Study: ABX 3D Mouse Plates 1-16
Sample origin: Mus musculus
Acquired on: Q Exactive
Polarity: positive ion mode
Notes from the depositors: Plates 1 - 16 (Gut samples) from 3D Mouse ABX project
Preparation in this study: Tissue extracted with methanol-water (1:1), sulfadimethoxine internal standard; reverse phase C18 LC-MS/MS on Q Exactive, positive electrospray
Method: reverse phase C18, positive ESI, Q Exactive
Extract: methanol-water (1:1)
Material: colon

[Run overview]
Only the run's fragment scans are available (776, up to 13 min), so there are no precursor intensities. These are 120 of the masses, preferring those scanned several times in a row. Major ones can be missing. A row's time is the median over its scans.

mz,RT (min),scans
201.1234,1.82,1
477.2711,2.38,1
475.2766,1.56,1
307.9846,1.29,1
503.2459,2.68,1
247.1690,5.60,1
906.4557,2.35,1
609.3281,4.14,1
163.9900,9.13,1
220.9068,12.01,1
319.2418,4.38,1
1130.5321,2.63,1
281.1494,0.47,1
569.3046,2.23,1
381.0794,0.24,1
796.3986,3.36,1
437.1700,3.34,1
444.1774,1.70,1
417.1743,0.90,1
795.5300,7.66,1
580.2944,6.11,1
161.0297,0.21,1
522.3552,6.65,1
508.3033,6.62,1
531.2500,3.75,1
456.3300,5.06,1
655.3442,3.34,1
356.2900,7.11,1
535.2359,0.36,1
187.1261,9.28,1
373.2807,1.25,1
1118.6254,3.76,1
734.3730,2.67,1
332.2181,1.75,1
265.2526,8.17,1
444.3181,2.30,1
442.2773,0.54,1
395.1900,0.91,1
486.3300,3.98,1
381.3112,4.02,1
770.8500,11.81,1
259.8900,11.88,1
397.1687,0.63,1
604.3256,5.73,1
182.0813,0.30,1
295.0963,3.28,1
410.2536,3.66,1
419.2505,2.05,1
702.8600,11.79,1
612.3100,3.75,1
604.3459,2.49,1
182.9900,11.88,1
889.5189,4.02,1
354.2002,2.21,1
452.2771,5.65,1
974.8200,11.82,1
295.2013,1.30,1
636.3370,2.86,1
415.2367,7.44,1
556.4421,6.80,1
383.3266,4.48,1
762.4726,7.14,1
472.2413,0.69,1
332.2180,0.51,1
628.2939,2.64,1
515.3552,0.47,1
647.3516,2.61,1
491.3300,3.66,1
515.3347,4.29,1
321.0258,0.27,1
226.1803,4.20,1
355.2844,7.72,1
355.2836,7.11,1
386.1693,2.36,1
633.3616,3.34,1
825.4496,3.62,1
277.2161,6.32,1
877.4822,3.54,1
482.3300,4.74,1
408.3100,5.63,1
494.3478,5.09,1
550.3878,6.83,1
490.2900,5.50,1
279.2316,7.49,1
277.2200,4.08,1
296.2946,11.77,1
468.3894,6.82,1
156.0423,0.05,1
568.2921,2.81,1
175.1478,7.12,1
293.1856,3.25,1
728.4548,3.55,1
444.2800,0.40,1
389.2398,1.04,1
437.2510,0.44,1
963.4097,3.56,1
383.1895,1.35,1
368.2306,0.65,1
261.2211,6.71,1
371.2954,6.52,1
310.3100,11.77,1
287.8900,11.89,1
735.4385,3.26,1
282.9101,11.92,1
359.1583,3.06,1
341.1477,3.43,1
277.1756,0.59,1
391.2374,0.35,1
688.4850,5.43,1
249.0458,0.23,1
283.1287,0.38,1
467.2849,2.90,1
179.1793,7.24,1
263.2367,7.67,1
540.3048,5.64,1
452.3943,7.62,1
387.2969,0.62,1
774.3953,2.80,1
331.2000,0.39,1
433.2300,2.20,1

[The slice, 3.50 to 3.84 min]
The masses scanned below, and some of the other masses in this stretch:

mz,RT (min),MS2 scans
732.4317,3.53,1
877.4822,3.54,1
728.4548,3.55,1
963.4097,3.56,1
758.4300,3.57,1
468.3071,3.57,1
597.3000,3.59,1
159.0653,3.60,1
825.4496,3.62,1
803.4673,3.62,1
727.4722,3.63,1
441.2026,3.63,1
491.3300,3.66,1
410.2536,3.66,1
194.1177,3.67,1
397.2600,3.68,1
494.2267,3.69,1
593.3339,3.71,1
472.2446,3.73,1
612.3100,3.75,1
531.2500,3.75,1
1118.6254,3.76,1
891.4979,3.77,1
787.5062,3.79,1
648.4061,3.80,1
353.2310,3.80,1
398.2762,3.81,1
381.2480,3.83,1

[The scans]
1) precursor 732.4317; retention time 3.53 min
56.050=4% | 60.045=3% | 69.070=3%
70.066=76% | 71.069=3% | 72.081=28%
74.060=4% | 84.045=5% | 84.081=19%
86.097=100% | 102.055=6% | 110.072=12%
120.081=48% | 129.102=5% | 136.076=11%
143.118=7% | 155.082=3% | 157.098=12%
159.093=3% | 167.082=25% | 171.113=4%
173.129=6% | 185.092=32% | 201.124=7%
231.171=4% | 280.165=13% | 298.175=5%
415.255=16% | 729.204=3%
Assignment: C36H58N7O9+; most likely C36H57N7O9 as [M+H]+. No structure assigned. This scan alone may not settle the call.
Peak assignments: 415.255 C19H35N4O6+ | 280.165 C14H22N3O3+ | 231.171 C11H23N2O3+ | 201.124 C9H17N2O3+ | 185.092 C8H13N2O3+ | 173.129 C8H17N2O2+ | 167.082 C8H11N2O2+ | 157.098 C7H13N2O2+ | 143.118 C7H15N2O+ | 136.076 C8H10NO+ | 129.102 C6H13N2O+ | 120.081 C8H10N+ | 110.072 C5H8N3+ | 102.055 C4H8NO2+ | 86.097 C5H12N+ | 84.081 C5H10N+ | 84.045 C4H6NO+ | 72.081 C4H10N+ | 70.066 C4H8N+

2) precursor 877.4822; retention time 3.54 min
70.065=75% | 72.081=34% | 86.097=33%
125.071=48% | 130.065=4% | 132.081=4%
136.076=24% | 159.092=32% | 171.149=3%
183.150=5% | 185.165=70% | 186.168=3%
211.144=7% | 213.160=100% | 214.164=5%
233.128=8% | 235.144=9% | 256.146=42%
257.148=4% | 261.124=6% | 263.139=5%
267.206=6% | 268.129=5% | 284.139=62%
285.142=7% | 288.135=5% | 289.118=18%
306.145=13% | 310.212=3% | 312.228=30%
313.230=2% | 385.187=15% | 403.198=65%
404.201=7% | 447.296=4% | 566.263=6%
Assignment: Likely Spinorphin, CC(C)CC(N)C(=O)NC(C(=O)NC(C(=O)NC(Cc1ccc(O)cc1)C(=O)N1CCCC1C(=O)NC(Cc1c[nH]c2ccccc12)C(=O)NC(C(=O)O)C(C)O)C(C)C)C(C)C or a close isomer (C45H64N8O10, [M+H]+). Class: Polypeptides.
Peak assignments: 566.263 C29H36N5O7+ | 312.228 C16H30N3O3+ | 306.145 C15H20N3O4+ | 289.118 C15H17N2O4+ | 288.135 C15H18N3O3+ | 284.139 C16H18N3O2+ | 268.129 C12H18N3O4+ | 263.139 C14H19N2O3+ | 261.124 C14H17N2O3+ | 256.146 C15H18N3O+ | 235.144 C13H19N2O2+ | 233.128 C13H17N2O2+ | 213.160 C11H21N2O2+ | 211.144 C11H19N2O2+ | 185.165 C10H21N2O+ | 183.150 C10H19N2O+ | 159.092 C10H11N2+ | 136.076 C8H10NO+ | 130.065 C9H8N+ | 125.071 C6H9N2O+ | 86.097 C5H12N+ | 72.081 C4H10N+ | 70.065 C4H8N+

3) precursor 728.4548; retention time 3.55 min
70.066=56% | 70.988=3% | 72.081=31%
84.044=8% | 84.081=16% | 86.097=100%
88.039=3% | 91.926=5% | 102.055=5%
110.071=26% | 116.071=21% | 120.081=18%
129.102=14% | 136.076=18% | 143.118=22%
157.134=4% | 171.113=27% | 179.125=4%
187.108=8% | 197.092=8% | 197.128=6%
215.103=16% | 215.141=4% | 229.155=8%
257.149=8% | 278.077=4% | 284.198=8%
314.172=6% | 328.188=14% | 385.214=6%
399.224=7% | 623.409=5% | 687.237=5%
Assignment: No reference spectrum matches. Formula: undetermined. Low-mass fragments fit 171.113 C8H15N2O2+, 143.118 C7H15N2O+, 136.076 C8H10NO+, 129.102 C6H13N2O+, 120.081 C8H10N+, 116.071 C5H10NO2+, 110.071 C5H8N3+, 86.097 C5H12N+, 84.081 C5H10N+, 84.044 C4H6NO+, 72.081 C4H10N+, 70.066 C4H8N+.

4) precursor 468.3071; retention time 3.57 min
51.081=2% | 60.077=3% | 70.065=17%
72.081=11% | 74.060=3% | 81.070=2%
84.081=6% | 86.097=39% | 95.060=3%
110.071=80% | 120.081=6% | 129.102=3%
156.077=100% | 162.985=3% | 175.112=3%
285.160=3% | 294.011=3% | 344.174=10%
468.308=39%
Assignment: Best ion formula, uncertain: C24H42N3O6+. This scan alone may not settle the call.
Peak assignments: 468.308 precursor | 156.077 C6H10N3O2+ | 120.081 C8H10N+ | 110.071 C5H8N3+ | 86.097 C5H12N+ | 84.081 C5H10N+ | 72.081 C4H10N+ | 70.065 C4H8N+

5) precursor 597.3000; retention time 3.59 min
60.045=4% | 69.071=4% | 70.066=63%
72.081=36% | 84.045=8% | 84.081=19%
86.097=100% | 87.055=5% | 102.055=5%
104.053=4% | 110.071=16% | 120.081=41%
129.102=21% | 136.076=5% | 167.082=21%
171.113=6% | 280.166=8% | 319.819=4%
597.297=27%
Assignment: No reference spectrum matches. Formula: undetermined. Low-mass fragments fit 171.113 C8H15N2O2+, 167.082 C8H11N2O2+, 129.102 C6H13N2O+, 120.081 C8H10N+, 110.071 C5H8N3+, 102.055 C4H8NO2+, 86.097 C5H12N+, 84.081 C5H10N+, 84.045 C4H6NO+, 72.081 C4H10N+, 70.066 C4H8N+.

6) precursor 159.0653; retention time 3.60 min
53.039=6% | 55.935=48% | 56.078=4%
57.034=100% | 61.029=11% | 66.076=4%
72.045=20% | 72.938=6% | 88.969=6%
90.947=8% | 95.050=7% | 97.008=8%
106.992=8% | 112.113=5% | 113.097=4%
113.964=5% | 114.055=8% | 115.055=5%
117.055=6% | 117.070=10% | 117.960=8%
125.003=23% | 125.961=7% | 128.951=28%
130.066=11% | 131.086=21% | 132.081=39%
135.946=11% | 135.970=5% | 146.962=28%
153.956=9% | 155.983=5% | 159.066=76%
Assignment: Best ion formula, uncertain: C7H11O4+.

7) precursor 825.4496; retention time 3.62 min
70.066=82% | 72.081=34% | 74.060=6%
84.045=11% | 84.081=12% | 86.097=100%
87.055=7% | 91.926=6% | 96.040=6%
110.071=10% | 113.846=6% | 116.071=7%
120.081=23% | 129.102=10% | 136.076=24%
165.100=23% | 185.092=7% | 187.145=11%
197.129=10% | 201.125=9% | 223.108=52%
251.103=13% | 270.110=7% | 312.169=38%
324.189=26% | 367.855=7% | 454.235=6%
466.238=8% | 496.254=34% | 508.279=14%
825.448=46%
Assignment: Best ion formula, uncertain: C41H61N8O10+. This scan alone may not settle the call.
Peak assignments: 825.448 precursor | 466.238 C31H32NO3+ | 270.110 C12H12N7O+ | 223.108 C11H15N2O3+ | 197.129 C10H17N2O2+ | 187.145 C9H19N2O2+ | 185.092 C8H13N2O3+ | 136.076 C8H10NO+ | 129.102 C6H13N2O+ | 120.081 C8H10N+ | 116.071 C5H10NO2+ | 110.071 C5H8N3+ | 87.055 C3H7N2O+ | 86.097 C5H12N+ | 84.081 C5H10N+ | 84.045 C4H6NO+ | 74.060 C3H8NO+ | 72.081 C4H10N+ | 70.066 C4H8N+

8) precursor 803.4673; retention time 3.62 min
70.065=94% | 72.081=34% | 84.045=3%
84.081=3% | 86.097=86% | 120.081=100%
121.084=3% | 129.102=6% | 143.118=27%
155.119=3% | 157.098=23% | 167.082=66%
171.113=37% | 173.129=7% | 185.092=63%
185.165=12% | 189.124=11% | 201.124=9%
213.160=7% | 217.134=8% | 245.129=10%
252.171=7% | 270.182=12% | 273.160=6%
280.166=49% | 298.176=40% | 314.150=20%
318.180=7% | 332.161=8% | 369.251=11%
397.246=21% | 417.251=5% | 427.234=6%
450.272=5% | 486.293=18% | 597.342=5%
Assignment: Best ion formula, uncertain: C39H63N8O10+.
Peak assignments: 486.293 C22H40N5O7+ | 314.150 C17H20N3O3+ | 298.176 C14H24N3O4+ | 280.166 C14H22N3O3+ | 273.160 C16H21N2O2+ | 270.182 C13H24N3O3+ | 252.171 C13H22N3O2+ | 245.129 C14H17N2O2+ | 217.134 C13H17N2O+ | 213.160 C11H21N2O2+ | 201.124 C9H17N2O3+ | 189.124 C8H17N2O3+ | 185.165 C10H21N2O+ | 185.092 C8H13N2O3+ | 173.129 C8H17N2O2+ | 171.113 C8H15N2O2+ | 167.082 C8H11N2O2+ | 157.098 C7H13N2O2+ | 143.118 C7H15N2O+ | 129.102 C6H13N2O+ | 120.081 C8H10N+ | 86.097 C5H12N+ | 72.081 C4H10N+ | 70.065 C4H8N+

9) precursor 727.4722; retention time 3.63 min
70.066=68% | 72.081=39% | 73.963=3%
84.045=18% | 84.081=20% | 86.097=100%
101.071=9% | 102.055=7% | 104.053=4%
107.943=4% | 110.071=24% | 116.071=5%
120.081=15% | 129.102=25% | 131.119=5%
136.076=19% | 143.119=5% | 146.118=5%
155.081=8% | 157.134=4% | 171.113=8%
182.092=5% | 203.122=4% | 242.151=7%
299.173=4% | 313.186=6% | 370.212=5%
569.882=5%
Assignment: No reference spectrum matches. Formula: undetermined. Low-mass fragments fit 171.113 C8H15N2O2+, 155.081 C7H11N2O2+, 146.118 C7H16NO2+, 136.076 C8H10NO+, 129.102 C6H13N2O+, 120.081 C8H10N+, 110.071 C5H8N3+, 102.055 C4H8NO2+, 101.071 C4H9N2O+, 86.097 C5H12N+, 84.081 C5H10N+, 84.045 C4H6NO+, 72.081 C4H10N+, 70.066 C4H8N+.

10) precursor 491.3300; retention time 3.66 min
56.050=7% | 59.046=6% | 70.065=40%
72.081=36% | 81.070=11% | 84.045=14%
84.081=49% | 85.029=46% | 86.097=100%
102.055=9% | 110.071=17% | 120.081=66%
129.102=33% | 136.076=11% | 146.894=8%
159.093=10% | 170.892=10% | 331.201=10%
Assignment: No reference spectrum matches. Formula: undetermined. Low-mass fragments fit 136.076 C8H10NO+, 129.102 C6H13N2O+, 120.081 C8H10N+, 110.071 C5H8N3+, 102.055 C4H8NO2+, 86.097 C5H12N+, 85.029 C4H5O2+, 84.081 C5H10N+, 84.045 C4H6NO+, 81.070 C6H9+, 72.081 C4H10N+, 70.065 C4H8N+, 56.050 C3H6N+.

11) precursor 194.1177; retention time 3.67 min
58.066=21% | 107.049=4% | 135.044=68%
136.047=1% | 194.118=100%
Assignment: [M]+ of C11H16NO2; best candidate, uncertain: (4-carboxyphenyl)methyl-trimethylazanium, C[N+](C)(C)Cc1ccc(C(=O)O)cc1.
Candidates for C11H16NO2 [M]+, with the chance of each: 58% (4-carboxyphenyl)methyl-trimethylazanium, C[N+](C)(C)Cc1ccc(C(=O)O)cc1 | 6% (3-carboxyphenyl)methyl-trimethylazanium, C[N+](C)(C)Cc1cccc(C(=O)O)c1 | 36% none of these
Peak assignments: 194.118 precursor | 135.044 C8H7O2+ loss of C3H9N | 107.049 C7H7O+ loss of C4H9NO | 58.066 C3H8N+

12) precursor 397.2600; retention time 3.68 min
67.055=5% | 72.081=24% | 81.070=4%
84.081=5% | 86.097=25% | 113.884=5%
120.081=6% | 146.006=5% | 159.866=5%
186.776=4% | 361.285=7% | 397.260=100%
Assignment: Best ion formula, uncertain: C23H33N4O2+.
Peak assignments: 397.260 precursor | 120.081 C8H10N+ | 86.097 C5H12N+ | 84.081 C5H10N+ | 81.070 C6H9+ | 72.081 C4H10N+ | 67.055 C5H7+

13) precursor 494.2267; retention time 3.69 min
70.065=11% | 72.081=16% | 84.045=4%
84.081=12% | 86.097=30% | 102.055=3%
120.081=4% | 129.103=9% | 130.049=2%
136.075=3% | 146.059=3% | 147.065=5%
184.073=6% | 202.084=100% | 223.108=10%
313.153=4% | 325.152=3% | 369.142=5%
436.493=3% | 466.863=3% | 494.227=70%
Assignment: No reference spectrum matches. Formula: undetermined. Low-mass fragments fit 129.103 C6H13N2O+, 86.097 C5H12N+, 84.081 C5H10N+, 72.081 C4H10N+, 70.065 C4H8N+.

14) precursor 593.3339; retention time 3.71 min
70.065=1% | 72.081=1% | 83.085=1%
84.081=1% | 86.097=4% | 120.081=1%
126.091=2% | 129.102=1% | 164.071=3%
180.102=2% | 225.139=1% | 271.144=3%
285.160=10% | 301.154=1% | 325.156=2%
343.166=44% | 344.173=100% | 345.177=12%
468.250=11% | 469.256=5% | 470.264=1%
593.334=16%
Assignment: C33H45N4O6+; most likely C33H44N4O6 as [M+H]+. No structure assigned. Class: Tetrapyrroles and derivatives.
Candidates for C33H44N4O6 [M+H]+, with the chance of each: 16% CCC1=C(C)C(Cc2[nH]c(C=C3N=C(CC4NC(=O)C(C)C4CC)C(C)=C3CCC(=O)O)c(CCC(=O)O)c2C)NC1=O (in silico) | 84% none of these
Peak assignments: 593.334 precursor | 468.250 C26H34N3O5+ | 344.173 C19H24N2O4+• | 343.166 C19H23N2O4+ | 285.160 C17H21N2O2+

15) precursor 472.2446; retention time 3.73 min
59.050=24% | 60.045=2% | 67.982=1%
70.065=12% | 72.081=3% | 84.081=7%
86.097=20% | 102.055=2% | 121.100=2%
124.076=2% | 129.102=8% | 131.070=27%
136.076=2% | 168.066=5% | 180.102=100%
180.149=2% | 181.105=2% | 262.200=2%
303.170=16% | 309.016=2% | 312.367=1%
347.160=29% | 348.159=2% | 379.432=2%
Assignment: Best ion formula, uncertain: C25H34N3O6+. Another ion of the same compound would help confirm this.
Peak assignments: 347.160 C18H23N2O5+ | 303.170 C17H23N2O3+ | 180.102 C10H14NO2+ | 168.066 C8H10NO3+ | 131.070 C6H11O3+ | 129.102 C6H13N2O+ | 86.097 C5H12N+ | 84.081 C5H10N+ | 70.065 C4H8N+ | 59.050 C3H7O+

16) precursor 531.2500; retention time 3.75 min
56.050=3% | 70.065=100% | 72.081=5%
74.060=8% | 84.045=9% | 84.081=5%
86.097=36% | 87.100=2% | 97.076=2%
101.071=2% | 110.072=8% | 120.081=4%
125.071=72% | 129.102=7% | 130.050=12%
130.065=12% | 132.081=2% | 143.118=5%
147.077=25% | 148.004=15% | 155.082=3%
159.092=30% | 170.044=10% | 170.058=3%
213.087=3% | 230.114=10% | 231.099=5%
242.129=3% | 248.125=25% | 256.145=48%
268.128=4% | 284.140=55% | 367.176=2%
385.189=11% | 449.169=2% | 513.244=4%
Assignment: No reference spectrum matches. Ranked ion formulas (unconfirmed): C19H39N4O13+, score 0.16. Low-mass fragments fit 159.092 C10H11N2+, 147.077 C5H11N2O3+, 130.065 C9H8N+, 130.050 C5H8NO3+, 125.071 C6H9N2O+, 110.072 C5H8N3+, 86.097 C5H12N+, 84.045 C4H6NO+, 74.060 C3H8NO+, 70.065 C4H8N+.

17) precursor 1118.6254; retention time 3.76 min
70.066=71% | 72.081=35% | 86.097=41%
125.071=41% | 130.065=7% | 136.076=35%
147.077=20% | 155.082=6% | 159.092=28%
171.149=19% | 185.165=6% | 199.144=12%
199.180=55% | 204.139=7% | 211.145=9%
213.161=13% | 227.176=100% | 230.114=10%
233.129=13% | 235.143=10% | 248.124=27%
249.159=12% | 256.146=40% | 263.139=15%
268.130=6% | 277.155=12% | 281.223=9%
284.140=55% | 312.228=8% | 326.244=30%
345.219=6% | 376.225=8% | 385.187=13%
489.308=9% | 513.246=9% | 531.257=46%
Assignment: Best ion formula, uncertain: C56H84N11O13+. Class: Polypeptides.
Peak assignments: 345.219 C20H29N2O3+ | 326.244 C17H32N3O3+ | 312.228 C16H30N3O3+ | 284.140 C16H18N3O2+ | 281.223 C16H29N2O2+ | 277.155 C15H21N2O3+ | 268.130 C12H18N3O4+ | 263.139 C14H19N2O3+ | 256.146 C15H18N3O+ | 249.159 C14H21N2O2+ | 248.124 C9H18N3O5+ | 235.143 C13H19N2O2+ | 233.129 C13H17N2O2+ | 230.114 C9H16N3O4+ | 227.176 C12H23N2O2+ | 213.161 C11H21N2O2+ | 211.145 C11H19N2O2+ | 204.139 C13H18NO+ | 199.180 C11H23N2O+ | 199.144 C10H19N2O2+ | 185.165 C10H21N2O+ | 171.149 C9H19N2O+ | 159.092 C10H11N2+ | 155.082 C7H11N2O2+ | 147.077 C5H11N2O3+ | 136.076 C8H10NO+ | 130.065 C9H8N+ | 125.071 C6H9N2O+ | 86.097 C5H12N+ | 72.081 C4H10N+ | 70.066 C4H8N+

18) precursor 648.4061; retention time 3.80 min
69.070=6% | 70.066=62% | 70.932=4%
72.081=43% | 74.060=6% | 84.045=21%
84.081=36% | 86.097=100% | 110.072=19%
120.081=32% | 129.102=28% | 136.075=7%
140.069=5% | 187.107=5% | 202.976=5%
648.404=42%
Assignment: C30H55N7NaO7+; most likely C30H55N7O7 as [M+Na]+. No structure assigned. Class: Carboxylic acids and derivatives. Another ion of the same compound would help confirm this.
Peak assignments: 648.404 precursor | 187.107 C8H15N2O3+ | 136.075 C8H10NO+ | 129.102 C6H13N2O+ | 120.081 C8H10N+ | 110.072 C5H8N3+ | 86.097 C5H12N+ | 84.081 C5H10N+ | 84.045 C4H6NO+ | 74.060 C3H8NO+ | 72.081 C4H10N+ | 70.066 C4H8N+ | 69.070 C5H9+

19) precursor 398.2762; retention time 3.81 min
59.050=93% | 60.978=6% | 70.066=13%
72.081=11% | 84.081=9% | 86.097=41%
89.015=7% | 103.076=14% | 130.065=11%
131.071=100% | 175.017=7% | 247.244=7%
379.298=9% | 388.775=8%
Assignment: Best ion formula, uncertain: C18H40NO8+. This scan alone may not settle the call.
Peak assignments: 131.071 C6H11O3+ | 103.076 C5H11O2+ | 59.050 C3H7O+

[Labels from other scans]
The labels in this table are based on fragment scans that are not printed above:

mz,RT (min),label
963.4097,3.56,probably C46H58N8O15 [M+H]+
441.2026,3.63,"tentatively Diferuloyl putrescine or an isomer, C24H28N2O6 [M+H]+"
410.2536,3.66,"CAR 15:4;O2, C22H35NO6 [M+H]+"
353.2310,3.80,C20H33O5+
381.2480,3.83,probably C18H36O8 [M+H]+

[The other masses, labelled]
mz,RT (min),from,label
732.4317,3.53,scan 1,probably C36H57N7O9 [M+H]+
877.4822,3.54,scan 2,"likely Spinorphin or an isomer, C45H64N8O10 [M+H]+"
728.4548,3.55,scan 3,unlabelled
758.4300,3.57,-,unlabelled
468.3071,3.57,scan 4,tentatively C24H42N3O6+
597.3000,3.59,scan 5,unlabelled
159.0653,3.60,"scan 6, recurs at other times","tentatively C7H11O4+ (perhaps background, or a peak's tail)"
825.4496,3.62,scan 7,tentatively C41H61N8O10+
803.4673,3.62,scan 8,tentatively C39H63N8O10+
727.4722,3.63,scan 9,unlabelled
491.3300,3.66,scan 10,unlabelled
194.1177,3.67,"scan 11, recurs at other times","tentatively (4-carboxyphenyl)methyl-trimethylazanium, C11H16NO2 [M]+, usually a lab contaminant (perhaps background, or a peak's tail)"
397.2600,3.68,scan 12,tentatively C23H33N4O2+
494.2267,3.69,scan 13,unlabelled
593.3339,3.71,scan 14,probably C33H44N4O6 [M+H]+
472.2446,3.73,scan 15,tentatively C25H34N3O6+
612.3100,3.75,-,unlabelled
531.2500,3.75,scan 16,unlabelled
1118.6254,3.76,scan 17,tentatively C56H84N11O13+
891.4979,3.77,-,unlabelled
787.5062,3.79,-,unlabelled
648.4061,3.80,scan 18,probably C30H55N7O7 [M+Na]+
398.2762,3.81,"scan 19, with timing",probably [M+NH4]+ of the molecule that gives 381.2480 (C18H36O8)

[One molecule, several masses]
- At 3.83 min, 2 masses probably come from one molecule, C18H36O8: 381.2480 [M+H]+ and 398.2762 [M+NH4]+.